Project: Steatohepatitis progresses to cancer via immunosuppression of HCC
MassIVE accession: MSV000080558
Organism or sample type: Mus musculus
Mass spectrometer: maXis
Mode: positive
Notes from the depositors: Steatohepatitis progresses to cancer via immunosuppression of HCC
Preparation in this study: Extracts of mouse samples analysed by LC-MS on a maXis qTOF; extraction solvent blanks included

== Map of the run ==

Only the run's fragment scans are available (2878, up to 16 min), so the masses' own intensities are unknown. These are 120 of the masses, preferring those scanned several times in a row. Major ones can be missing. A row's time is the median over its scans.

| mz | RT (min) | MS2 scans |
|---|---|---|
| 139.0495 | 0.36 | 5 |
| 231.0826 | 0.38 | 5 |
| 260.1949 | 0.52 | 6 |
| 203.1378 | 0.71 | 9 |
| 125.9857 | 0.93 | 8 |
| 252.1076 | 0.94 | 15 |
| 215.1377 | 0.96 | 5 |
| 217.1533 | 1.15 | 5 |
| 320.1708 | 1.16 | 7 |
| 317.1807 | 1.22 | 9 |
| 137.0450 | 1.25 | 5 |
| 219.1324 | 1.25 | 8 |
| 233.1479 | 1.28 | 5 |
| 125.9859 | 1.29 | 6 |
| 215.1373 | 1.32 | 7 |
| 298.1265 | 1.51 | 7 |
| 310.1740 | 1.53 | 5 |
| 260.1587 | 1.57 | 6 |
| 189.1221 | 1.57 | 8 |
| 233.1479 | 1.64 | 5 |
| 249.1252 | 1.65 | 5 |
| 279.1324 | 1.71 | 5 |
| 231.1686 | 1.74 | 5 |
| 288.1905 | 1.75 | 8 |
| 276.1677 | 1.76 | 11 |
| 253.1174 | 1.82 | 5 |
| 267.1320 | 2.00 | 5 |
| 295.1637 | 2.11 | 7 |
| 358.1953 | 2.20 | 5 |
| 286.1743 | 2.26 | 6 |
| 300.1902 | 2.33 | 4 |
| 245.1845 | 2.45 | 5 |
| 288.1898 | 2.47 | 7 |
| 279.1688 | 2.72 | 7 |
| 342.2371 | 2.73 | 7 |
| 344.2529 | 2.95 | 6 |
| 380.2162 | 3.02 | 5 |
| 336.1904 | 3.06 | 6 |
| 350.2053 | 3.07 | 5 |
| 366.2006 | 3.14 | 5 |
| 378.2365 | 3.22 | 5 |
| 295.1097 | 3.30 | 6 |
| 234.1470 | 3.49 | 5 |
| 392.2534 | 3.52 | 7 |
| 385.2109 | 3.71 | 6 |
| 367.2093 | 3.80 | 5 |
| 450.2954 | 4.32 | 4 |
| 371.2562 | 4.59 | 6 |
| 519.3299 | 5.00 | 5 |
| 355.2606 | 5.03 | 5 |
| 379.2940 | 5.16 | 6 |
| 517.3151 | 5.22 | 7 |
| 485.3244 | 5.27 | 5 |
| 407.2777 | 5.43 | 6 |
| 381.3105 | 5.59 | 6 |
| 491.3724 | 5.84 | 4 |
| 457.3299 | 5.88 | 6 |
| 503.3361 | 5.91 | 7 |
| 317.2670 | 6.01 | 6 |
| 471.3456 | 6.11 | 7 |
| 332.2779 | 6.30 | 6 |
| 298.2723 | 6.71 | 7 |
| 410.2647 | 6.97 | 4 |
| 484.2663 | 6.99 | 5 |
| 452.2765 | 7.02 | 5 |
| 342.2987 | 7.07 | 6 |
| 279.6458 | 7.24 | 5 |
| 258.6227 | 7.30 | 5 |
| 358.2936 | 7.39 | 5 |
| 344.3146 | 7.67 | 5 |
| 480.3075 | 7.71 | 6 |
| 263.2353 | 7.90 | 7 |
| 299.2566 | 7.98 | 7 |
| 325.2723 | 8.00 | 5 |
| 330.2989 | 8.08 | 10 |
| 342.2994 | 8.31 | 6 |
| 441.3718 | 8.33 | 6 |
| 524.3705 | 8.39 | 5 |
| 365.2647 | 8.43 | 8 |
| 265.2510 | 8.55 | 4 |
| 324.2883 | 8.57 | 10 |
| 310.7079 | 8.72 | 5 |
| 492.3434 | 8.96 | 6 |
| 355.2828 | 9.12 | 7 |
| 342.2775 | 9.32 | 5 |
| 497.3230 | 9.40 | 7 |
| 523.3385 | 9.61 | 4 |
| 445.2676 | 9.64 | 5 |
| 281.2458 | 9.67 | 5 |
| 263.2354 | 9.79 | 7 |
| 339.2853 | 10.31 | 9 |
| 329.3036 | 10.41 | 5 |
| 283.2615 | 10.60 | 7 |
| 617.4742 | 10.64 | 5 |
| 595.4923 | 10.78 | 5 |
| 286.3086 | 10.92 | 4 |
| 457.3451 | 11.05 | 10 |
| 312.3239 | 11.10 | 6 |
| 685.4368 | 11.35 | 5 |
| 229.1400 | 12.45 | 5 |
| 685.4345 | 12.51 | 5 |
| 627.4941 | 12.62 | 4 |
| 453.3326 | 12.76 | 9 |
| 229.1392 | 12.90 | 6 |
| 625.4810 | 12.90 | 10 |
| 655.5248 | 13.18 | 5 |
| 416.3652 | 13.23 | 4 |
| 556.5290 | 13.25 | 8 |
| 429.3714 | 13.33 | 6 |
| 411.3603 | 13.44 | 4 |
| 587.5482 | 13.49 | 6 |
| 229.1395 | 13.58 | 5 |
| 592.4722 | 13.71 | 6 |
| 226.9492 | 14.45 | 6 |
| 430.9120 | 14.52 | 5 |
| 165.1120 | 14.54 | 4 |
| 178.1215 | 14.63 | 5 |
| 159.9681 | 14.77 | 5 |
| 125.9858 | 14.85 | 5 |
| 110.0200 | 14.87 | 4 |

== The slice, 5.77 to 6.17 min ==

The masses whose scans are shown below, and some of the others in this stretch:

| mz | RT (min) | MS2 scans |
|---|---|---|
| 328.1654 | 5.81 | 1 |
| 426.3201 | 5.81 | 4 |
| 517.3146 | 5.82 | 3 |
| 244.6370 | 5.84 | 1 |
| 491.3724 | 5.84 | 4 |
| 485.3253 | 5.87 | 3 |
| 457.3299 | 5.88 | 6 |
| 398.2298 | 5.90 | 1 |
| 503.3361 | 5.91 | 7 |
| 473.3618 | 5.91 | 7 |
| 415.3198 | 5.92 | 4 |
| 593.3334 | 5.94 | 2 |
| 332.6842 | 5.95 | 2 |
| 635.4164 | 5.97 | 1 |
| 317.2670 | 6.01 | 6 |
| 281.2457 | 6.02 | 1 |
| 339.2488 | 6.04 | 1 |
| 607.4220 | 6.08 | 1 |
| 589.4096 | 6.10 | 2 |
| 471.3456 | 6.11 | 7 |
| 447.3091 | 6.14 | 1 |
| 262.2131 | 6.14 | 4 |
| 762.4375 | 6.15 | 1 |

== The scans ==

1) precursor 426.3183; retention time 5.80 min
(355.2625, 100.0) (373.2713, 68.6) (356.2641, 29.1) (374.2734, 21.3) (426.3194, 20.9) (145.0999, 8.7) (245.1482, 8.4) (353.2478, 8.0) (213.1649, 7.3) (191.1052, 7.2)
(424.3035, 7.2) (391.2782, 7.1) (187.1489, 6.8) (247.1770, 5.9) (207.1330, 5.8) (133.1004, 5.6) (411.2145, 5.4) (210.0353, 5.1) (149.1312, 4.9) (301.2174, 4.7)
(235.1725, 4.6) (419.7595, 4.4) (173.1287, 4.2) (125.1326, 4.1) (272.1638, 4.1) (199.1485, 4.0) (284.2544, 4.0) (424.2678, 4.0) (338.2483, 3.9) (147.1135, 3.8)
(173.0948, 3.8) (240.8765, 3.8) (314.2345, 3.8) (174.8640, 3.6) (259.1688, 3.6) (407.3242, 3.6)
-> Ion C24H44NO5+, likely [M+NH4]+ of C24H40O5; structure open. Likely class: Steroids and steroid derivatives. A better scan would help confirm this.
Peaks: 426.3194 C24H44NO5+ precursor | 373.2713 C24H37O3+ | 355.2625 C24H35O2+ | 191.1052 C12H15O2+ | 149.1312 C11H17+ | 145.0999 C11H13+ | 133.1004 C10H13+ | 125.1326 C9H17+
Ranked candidates for C24H40O5 [M+NH4]+: 0.09 cholic acid, CC(CCC(=O)O)C1CCC2C3C(O)CC4CC(O)CCC4(C)C3CC(O)C12C | 0.05 1,3,12-Trihydroxycholan-24-oic acid, CC(CCC(=O)O)C1CCC2C3CCC4CC(O)CC(O)C4(C)C3CC(O)C12C | 0.04 1beta,3alpha,7alpha-Trihydroxy-5beta-cholan-24-oic Acid, CC(CCC(=O)O)C1CCC2C3C(O)CC4CC(O)CC(O)C4(C)C3CCC12C | 0.03 avicholic acid, CC(CCC(=O)O)C1C(O)CC2C3C(O)CC4CC(O)CCC4(C)C3CCC21C | 0.79 something else

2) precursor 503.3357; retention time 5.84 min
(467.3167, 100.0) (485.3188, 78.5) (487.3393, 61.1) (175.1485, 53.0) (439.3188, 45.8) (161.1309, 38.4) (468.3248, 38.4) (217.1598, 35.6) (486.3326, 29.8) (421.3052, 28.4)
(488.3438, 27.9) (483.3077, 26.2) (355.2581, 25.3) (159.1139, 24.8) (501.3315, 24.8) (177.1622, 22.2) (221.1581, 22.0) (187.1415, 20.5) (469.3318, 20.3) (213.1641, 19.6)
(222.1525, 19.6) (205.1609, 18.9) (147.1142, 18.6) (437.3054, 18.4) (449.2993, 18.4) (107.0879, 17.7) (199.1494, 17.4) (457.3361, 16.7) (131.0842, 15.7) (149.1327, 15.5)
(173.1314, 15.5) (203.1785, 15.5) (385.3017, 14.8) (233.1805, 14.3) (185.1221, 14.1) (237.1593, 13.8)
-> The ion is C30H47O6+.

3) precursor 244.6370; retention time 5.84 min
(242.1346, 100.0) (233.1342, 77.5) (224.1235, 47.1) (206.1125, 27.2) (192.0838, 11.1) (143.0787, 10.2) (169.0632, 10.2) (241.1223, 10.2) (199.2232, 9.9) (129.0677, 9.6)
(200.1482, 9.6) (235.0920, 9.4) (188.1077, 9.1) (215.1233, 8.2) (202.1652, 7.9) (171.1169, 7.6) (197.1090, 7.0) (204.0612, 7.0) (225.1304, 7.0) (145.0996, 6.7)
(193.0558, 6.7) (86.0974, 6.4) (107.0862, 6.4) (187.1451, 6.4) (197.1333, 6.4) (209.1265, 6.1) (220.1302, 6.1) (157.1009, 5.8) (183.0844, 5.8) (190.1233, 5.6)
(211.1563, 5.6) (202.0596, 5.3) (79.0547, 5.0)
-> No annotation.

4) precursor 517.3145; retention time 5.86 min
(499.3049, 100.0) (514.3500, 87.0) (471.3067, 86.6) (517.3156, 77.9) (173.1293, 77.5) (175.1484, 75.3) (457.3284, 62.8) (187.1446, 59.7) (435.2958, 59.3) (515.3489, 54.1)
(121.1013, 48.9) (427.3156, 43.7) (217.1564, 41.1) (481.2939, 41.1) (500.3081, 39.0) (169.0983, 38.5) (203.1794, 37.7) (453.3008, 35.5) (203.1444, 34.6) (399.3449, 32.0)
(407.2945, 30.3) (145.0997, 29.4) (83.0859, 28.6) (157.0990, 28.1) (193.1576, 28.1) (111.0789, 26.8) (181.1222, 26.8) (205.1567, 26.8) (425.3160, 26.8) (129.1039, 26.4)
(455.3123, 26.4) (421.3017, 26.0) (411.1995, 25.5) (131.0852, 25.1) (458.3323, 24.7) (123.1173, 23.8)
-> Neutral losses: H2O to 499.3049, 2 H2O to 481.2939, CH2O2 to 471.3067, CH2O2 + H2O to 453.3008. Small ions: 131.0852 C10H11+, 123.1173 C9H15+, 121.1013 C9H13+, 83.0859 C6H11+.

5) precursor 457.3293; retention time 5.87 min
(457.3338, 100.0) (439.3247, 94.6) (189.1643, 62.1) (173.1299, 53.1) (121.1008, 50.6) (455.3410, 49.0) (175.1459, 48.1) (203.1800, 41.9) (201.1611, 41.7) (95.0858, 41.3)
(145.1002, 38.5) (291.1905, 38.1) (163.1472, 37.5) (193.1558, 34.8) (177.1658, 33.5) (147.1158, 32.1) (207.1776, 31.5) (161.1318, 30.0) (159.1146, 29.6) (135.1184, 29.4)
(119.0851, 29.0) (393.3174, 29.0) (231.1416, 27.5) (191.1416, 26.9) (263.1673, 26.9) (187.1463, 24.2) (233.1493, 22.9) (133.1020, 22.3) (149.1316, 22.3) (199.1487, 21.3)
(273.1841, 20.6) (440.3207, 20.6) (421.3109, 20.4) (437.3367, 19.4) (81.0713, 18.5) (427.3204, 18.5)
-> Neutral losses: CH2O to 427.3204. Small ions: 163.1472 C12H19+, 161.1318 C12H17+, 149.1316 C11H17+, 147.1158 C11H15+, 145.1002 C11H13+, 121.1008 C9H13+, 119.0851 C9H11+, 95.0858 C7H11+.

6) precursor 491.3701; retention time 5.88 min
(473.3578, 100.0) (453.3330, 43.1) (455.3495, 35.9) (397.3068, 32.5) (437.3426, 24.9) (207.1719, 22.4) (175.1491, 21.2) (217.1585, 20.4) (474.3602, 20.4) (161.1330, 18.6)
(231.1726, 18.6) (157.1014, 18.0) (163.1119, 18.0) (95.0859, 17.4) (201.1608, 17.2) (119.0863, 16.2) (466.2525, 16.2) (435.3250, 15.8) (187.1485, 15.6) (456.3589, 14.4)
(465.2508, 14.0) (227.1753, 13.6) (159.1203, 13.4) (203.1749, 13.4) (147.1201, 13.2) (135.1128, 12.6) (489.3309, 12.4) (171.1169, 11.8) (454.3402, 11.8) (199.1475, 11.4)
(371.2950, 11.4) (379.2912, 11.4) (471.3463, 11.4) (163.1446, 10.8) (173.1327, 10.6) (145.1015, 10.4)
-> The ion is C30H51O5+.
Peaks: 473.3578 C30H49O4+ | 455.3495 C30H47O3+ | 437.3426 C30H45O2+ | 397.3068 C27H41O2+ | 371.2950 C25H39O2+ | 231.1726 C16H23O+ | 217.1585 C15H21O+ | 207.1719 C14H23O+ | 199.1475 C15H19+ | 187.1485 C14H19+ | 173.1327 C13H17+ | 171.1169 C13H15+ | 163.1119 C11H15O+ | 161.1330 C12H17+ | 157.1014 C12H13+ | 145.1015 C11H13+ | 95.0859 C7H11+

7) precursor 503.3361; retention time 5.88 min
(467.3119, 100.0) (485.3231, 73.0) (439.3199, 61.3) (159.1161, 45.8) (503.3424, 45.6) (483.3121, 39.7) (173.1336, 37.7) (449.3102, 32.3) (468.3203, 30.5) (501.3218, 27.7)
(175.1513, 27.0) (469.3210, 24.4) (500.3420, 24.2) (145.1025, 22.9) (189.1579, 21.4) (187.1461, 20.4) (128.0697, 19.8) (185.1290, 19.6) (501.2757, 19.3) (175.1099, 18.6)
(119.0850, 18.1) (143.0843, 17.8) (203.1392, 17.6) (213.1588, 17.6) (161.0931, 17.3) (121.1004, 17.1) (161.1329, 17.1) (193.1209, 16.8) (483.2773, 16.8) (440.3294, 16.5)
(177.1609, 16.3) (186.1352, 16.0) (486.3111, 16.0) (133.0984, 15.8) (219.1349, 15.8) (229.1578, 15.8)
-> Best ion formula, uncertain: C30H47O6+.

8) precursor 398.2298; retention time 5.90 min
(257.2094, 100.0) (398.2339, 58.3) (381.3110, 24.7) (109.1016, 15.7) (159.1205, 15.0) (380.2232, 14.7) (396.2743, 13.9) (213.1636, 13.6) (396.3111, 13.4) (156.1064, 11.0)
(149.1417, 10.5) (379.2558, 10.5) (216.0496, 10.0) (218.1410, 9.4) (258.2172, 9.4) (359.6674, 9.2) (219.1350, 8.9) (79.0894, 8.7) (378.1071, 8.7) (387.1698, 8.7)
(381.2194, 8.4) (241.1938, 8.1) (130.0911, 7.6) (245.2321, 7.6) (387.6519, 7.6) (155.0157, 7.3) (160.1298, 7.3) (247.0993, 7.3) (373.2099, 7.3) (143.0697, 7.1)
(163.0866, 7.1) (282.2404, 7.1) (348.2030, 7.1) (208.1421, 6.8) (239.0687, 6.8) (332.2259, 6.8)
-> Formula candidates: C24H32NO4+, score 0.12. Neutral losses: C2H8NO4P to 257.2094. Small ions: 109.1016 C8H13+.

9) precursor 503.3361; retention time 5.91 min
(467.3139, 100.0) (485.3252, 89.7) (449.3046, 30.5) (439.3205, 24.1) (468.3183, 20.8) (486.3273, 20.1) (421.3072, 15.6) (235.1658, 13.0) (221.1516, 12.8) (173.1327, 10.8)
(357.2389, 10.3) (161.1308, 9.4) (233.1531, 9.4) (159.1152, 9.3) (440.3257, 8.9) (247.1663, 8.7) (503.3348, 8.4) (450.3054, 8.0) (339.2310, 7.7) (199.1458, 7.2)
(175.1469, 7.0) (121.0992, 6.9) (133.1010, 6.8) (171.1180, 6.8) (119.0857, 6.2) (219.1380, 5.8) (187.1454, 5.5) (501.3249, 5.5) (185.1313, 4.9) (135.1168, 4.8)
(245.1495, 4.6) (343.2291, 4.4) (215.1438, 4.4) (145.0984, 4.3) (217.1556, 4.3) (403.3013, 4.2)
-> Ion C30H47O6+, likely [M+H]+ of C30H46O6; structure open. Likely class: Prenol lipids.
Peaks: 503.3348 C30H47O6+ precursor | 485.3252 C30H45O5+ | 467.3139 C30H43O4+ | 449.3046 C30H41O3+ | 439.3205 C29H43O3+ | 421.3072 C29H41O2+ | 403.3013 C22H43O6+ | 357.2389 C23H33O3+ | 339.2310 C23H31O2+ | 247.1663 C16H23O2+ | 233.1531 C15H21O2+ | 221.1516 C14H21O2+ | 219.1380 C14H19O2+ | 217.1556 C15H21O+ | 199.1458 C15H19+ | 185.1313 C14H17+ | 175.1469 C13H19+ | 173.1327 C13H17+ | 161.1308 C12H17+ | 159.1152 C12H15+ | 135.1168 C10H15+ | 133.1010 C10H13+ | 121.0992 C9H13+ | 119.0857 C9H11+

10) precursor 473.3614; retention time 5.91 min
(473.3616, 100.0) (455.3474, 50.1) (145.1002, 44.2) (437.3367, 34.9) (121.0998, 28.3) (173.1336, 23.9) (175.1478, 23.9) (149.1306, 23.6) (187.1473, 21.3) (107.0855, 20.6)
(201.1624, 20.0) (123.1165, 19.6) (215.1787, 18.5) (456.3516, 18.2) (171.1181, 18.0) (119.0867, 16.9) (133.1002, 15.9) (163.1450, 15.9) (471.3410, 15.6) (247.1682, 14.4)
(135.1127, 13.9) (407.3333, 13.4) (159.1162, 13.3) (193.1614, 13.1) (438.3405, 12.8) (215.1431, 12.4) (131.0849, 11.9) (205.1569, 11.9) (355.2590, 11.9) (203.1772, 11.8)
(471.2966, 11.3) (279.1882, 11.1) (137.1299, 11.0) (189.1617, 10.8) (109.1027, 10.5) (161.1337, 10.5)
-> Ion C30H49O4+, likely [M+H]+ of C30H48O4; structure open.
Peaks: 473.3616 C30H49O4+ precursor | 455.3474 C30H47O3+ | 437.3367 C30H45O2+ | 355.2590 C24H35O2+ | 247.1682 C16H23O2+ | 215.1787 C16H23+ | 215.1431 C15H19O+ | 205.1569 C14H21O+ | 203.1772 C15H23+ | 201.1624 C15H21+ | 189.1617 C14H21+ | 187.1473 C14H19+ | 175.1478 C13H19+ | 159.1162 C12H15+ | 149.1306 C11H17+ | 145.1002 C11H13+ | 133.1002 C10H13+ | 131.0849 C10H11+ | 123.1165 C9H15+ | 121.0998 C9H13+ | 107.0855 C8H11+

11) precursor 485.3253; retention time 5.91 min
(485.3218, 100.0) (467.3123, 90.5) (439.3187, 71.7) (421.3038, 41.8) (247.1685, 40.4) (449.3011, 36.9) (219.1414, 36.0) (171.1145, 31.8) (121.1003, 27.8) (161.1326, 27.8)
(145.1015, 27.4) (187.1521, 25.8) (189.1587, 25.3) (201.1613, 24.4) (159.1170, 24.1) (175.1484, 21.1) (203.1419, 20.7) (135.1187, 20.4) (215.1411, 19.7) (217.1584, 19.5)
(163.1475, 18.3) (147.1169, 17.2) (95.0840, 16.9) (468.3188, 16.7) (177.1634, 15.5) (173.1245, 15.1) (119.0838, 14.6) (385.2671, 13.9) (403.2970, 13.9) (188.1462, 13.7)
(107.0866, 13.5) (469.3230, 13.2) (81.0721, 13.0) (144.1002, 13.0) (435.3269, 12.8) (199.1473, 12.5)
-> Tentatively C=C(C)C1CCC2(C(=O)O)CCC3(C(=O)O)C(CCC4C5(C)CCC(=O)C(C)(C)C5CCC43C)C12 (C30H44O5, [M+H]+).
Peaks: 485.3218 C30H45O5+ precursor | 467.3123 C30H43O4+ | 449.3011 C30H41O3+ | 439.3187 C29H43O3+ | 403.2970 C29H39O+ | 247.1685 C16H23O2+ | 217.1584 C15H21O+ | 215.1411 C15H19O+ | 203.1419 C14H19O+ | 201.1613 C15H21+ | 199.1473 C15H19+ | 177.1634 C13H21+ | 175.1484 C13H19+ | 171.1145 C13H15+ | 163.1475 C12H19+ | 161.1326 C12H17+ | 159.1170 C12H15+ | 147.1169 C11H15+ | 145.1015 C11H13+ | 121.1003 C9H13+ | 119.0838 C9H11+ | 95.0840 C7H11+
Ranked candidates for C30H44O5 [M+H]+: 0.50 C=C(C)C1CCC2(C(=O)O)CCC3(C(=O)O)C(CCC4C5(C)CCC(=O)C(C)(C)C5CCC43C)C12 | 0.03 C=C(C)C1CCC2(C)C(C(=O)C=C3C4CC(C)(C(=O)O)CCC4(C)CCC32C)C1(C)CCC(=O)O | 0.03 CC1(C(=O)O)CCC2(C)CCC3(C)C(=CC(=O)C4C5(C)CCC(O)C(C)(C=O)C5CCC43C)C2C1 | 0.44 something else

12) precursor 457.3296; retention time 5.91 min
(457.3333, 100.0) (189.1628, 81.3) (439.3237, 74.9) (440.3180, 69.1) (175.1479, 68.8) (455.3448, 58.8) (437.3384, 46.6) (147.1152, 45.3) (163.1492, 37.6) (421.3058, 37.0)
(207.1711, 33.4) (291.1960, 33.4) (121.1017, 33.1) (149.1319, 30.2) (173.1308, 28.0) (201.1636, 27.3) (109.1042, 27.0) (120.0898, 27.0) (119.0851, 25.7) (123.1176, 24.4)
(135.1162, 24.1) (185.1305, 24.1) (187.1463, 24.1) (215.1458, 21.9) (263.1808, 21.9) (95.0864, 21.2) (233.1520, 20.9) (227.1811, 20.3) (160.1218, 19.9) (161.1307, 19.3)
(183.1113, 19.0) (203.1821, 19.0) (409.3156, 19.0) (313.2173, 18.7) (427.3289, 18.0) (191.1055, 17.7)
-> Neutral losses: 2 H2O to 421.3058. Small ions: 149.1319 C11H17+, 135.1162 C10H15+, 121.1017 C9H13+, 119.0851 C9H11+.

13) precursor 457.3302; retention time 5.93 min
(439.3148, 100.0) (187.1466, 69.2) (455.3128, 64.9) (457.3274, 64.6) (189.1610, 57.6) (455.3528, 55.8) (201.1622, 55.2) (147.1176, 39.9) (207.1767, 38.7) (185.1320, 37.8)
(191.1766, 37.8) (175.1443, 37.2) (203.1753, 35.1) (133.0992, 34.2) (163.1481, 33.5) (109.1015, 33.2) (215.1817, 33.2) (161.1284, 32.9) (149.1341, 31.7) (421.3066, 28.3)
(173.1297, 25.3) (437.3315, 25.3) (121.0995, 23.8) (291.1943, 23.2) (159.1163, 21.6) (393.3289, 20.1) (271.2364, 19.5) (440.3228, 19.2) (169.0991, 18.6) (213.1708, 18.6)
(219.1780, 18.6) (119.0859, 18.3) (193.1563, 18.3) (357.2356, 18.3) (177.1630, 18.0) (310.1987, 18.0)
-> Best ion formula, uncertain: C29H45O4+.

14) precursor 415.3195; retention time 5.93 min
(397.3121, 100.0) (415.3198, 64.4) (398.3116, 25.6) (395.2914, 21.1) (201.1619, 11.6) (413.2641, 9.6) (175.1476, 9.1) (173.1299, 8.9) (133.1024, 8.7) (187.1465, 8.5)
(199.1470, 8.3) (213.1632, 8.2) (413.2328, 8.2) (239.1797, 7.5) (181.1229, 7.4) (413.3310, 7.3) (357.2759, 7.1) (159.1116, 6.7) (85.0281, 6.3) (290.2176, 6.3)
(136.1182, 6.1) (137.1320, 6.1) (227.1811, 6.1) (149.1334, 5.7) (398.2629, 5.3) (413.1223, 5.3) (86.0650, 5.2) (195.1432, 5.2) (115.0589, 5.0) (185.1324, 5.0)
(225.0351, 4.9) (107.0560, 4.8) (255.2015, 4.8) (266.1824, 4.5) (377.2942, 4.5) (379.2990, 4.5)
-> The ion is C27H43O3+. A better scan would help confirm this.

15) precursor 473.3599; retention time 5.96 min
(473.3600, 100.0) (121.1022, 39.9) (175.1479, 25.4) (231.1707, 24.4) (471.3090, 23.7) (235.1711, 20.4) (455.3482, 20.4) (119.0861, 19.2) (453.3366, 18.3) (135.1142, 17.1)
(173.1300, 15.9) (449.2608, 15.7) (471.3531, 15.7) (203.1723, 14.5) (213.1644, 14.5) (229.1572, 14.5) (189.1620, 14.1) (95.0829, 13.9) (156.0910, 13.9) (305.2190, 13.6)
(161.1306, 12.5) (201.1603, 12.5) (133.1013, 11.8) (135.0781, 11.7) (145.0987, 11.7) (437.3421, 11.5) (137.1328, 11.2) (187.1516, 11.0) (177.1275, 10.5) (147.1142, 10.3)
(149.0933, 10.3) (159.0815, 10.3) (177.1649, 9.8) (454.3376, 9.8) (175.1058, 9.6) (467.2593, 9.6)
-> The ion is C30H49O4+.

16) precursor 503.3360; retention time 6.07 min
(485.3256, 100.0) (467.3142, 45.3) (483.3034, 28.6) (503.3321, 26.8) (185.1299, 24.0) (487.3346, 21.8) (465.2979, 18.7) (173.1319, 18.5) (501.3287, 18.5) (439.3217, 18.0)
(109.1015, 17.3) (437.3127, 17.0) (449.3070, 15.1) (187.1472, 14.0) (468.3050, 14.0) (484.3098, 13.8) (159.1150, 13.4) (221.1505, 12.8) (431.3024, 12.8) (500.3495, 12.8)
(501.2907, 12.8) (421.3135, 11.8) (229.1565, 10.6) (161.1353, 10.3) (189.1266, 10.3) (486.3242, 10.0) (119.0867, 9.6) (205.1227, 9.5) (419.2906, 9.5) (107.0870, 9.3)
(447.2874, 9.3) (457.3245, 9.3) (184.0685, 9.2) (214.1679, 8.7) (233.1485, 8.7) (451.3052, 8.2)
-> Ion C30H47O6+, likely [M+H]+ of C30H46O6; structure open.
Peaks: 485.3256 C30H45O5+ | 467.3142 C30H43O4+ | 451.3052 C26H43O6+ | 439.3217 C29H43O3+ | 419.2906 C29H39O2+ | 229.1565 C16H21O+ | 221.1505 C14H21O2+ | 205.1227 C13H17O2+ | 189.1266 C13H17O+ | 187.1472 C14H19+ | 185.1299 C14H17+ | 173.1319 C13H17+ | 159.1150 C12H15+ | 109.1015 C8H13+
Ranked candidates for C30H46O6 [M+H]+: 0.16 Medicagenic acid, CC1(C)CCC2(C(=O)O)CCC3(C)C(=CCC4C5(C)CC(O)C(O)C(C)(C(=O)O)C5CCC43C)C2C1 | 0.07 ilexgeninA, CC1CCC2(C(=O)O)CCC3(C)C(=CCC4C5(C)CCC(O)C(C)(C(=O)O)C5CCC43C)C2C1(C)O | 0.04 3,6,19-Trihydroxy-23-oxo-12-ursen-28-oic acid, CC1CCC2(C(=O)O)CCC3(C)C(=CCC4C5(C)CCC(O)C(C)(C=O)C5C(O)CC43C)C2C1(C)O | 0.04 CC1(C(=O)O)CCC2(C)CCC3(C)C(=CC(=O)C4C(C)(CCC(=O)O)C(C(C)(C)O)CCC43C)C2C1 | 0.69 something else

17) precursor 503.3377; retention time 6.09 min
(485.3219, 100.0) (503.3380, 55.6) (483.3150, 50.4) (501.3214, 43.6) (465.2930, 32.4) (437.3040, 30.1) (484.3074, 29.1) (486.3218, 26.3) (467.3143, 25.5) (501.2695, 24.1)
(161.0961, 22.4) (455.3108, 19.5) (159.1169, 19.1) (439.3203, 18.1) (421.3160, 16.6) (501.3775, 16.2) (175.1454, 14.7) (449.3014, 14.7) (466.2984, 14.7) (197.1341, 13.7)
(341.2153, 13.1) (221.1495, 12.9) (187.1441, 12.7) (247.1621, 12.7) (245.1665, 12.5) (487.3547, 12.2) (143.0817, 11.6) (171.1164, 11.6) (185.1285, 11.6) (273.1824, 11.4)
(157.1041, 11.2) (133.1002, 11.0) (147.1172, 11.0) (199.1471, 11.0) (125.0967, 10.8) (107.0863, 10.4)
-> The ion is C30H47O6+. A better scan would help confirm this.

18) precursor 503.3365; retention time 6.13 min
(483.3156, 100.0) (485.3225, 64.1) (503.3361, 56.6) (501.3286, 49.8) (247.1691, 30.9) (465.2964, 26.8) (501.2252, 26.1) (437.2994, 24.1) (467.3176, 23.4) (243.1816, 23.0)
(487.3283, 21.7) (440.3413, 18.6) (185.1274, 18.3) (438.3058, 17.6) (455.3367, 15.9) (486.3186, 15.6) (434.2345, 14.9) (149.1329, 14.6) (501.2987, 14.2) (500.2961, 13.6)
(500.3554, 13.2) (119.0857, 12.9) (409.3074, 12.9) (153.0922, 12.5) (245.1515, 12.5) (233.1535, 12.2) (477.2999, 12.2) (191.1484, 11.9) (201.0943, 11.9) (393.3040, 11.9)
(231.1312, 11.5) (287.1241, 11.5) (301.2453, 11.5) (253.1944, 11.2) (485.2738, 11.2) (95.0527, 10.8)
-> The ion is C30H47O6+. A better scan would help confirm this. Some main peaks are unassigned, so the spectrum may be mixed.

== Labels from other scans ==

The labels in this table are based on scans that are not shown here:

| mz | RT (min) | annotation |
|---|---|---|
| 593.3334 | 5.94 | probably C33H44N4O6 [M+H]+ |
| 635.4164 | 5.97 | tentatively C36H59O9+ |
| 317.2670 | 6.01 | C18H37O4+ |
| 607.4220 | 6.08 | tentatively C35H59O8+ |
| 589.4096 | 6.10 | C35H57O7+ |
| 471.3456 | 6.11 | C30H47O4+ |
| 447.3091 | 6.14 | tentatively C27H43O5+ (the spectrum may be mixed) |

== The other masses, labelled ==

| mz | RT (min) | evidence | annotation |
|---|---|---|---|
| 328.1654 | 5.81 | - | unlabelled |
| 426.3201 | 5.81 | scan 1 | probably C24H40O5 [M+NH4]+ |
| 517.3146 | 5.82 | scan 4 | unlabelled |
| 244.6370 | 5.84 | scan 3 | unlabelled |
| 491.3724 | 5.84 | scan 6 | C30H51O5+ |
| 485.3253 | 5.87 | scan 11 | tentatively C=C(C)C1CCC2(C(=O)O)CCC3(C(=O)O)C(CCC4C5(C)CCC(=O)C(C)(C)C5CCC43C)C12, C30H44O5 [M+H]+ |
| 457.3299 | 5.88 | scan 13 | tentatively C29H45O4+ |
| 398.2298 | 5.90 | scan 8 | unlabelled |
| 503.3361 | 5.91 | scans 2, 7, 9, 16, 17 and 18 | probably C30H46O6 [M+H]+ |
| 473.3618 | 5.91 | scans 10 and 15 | probably C30H48O4 [M+H]+ |
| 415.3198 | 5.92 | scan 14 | probably C27H43O3+ |
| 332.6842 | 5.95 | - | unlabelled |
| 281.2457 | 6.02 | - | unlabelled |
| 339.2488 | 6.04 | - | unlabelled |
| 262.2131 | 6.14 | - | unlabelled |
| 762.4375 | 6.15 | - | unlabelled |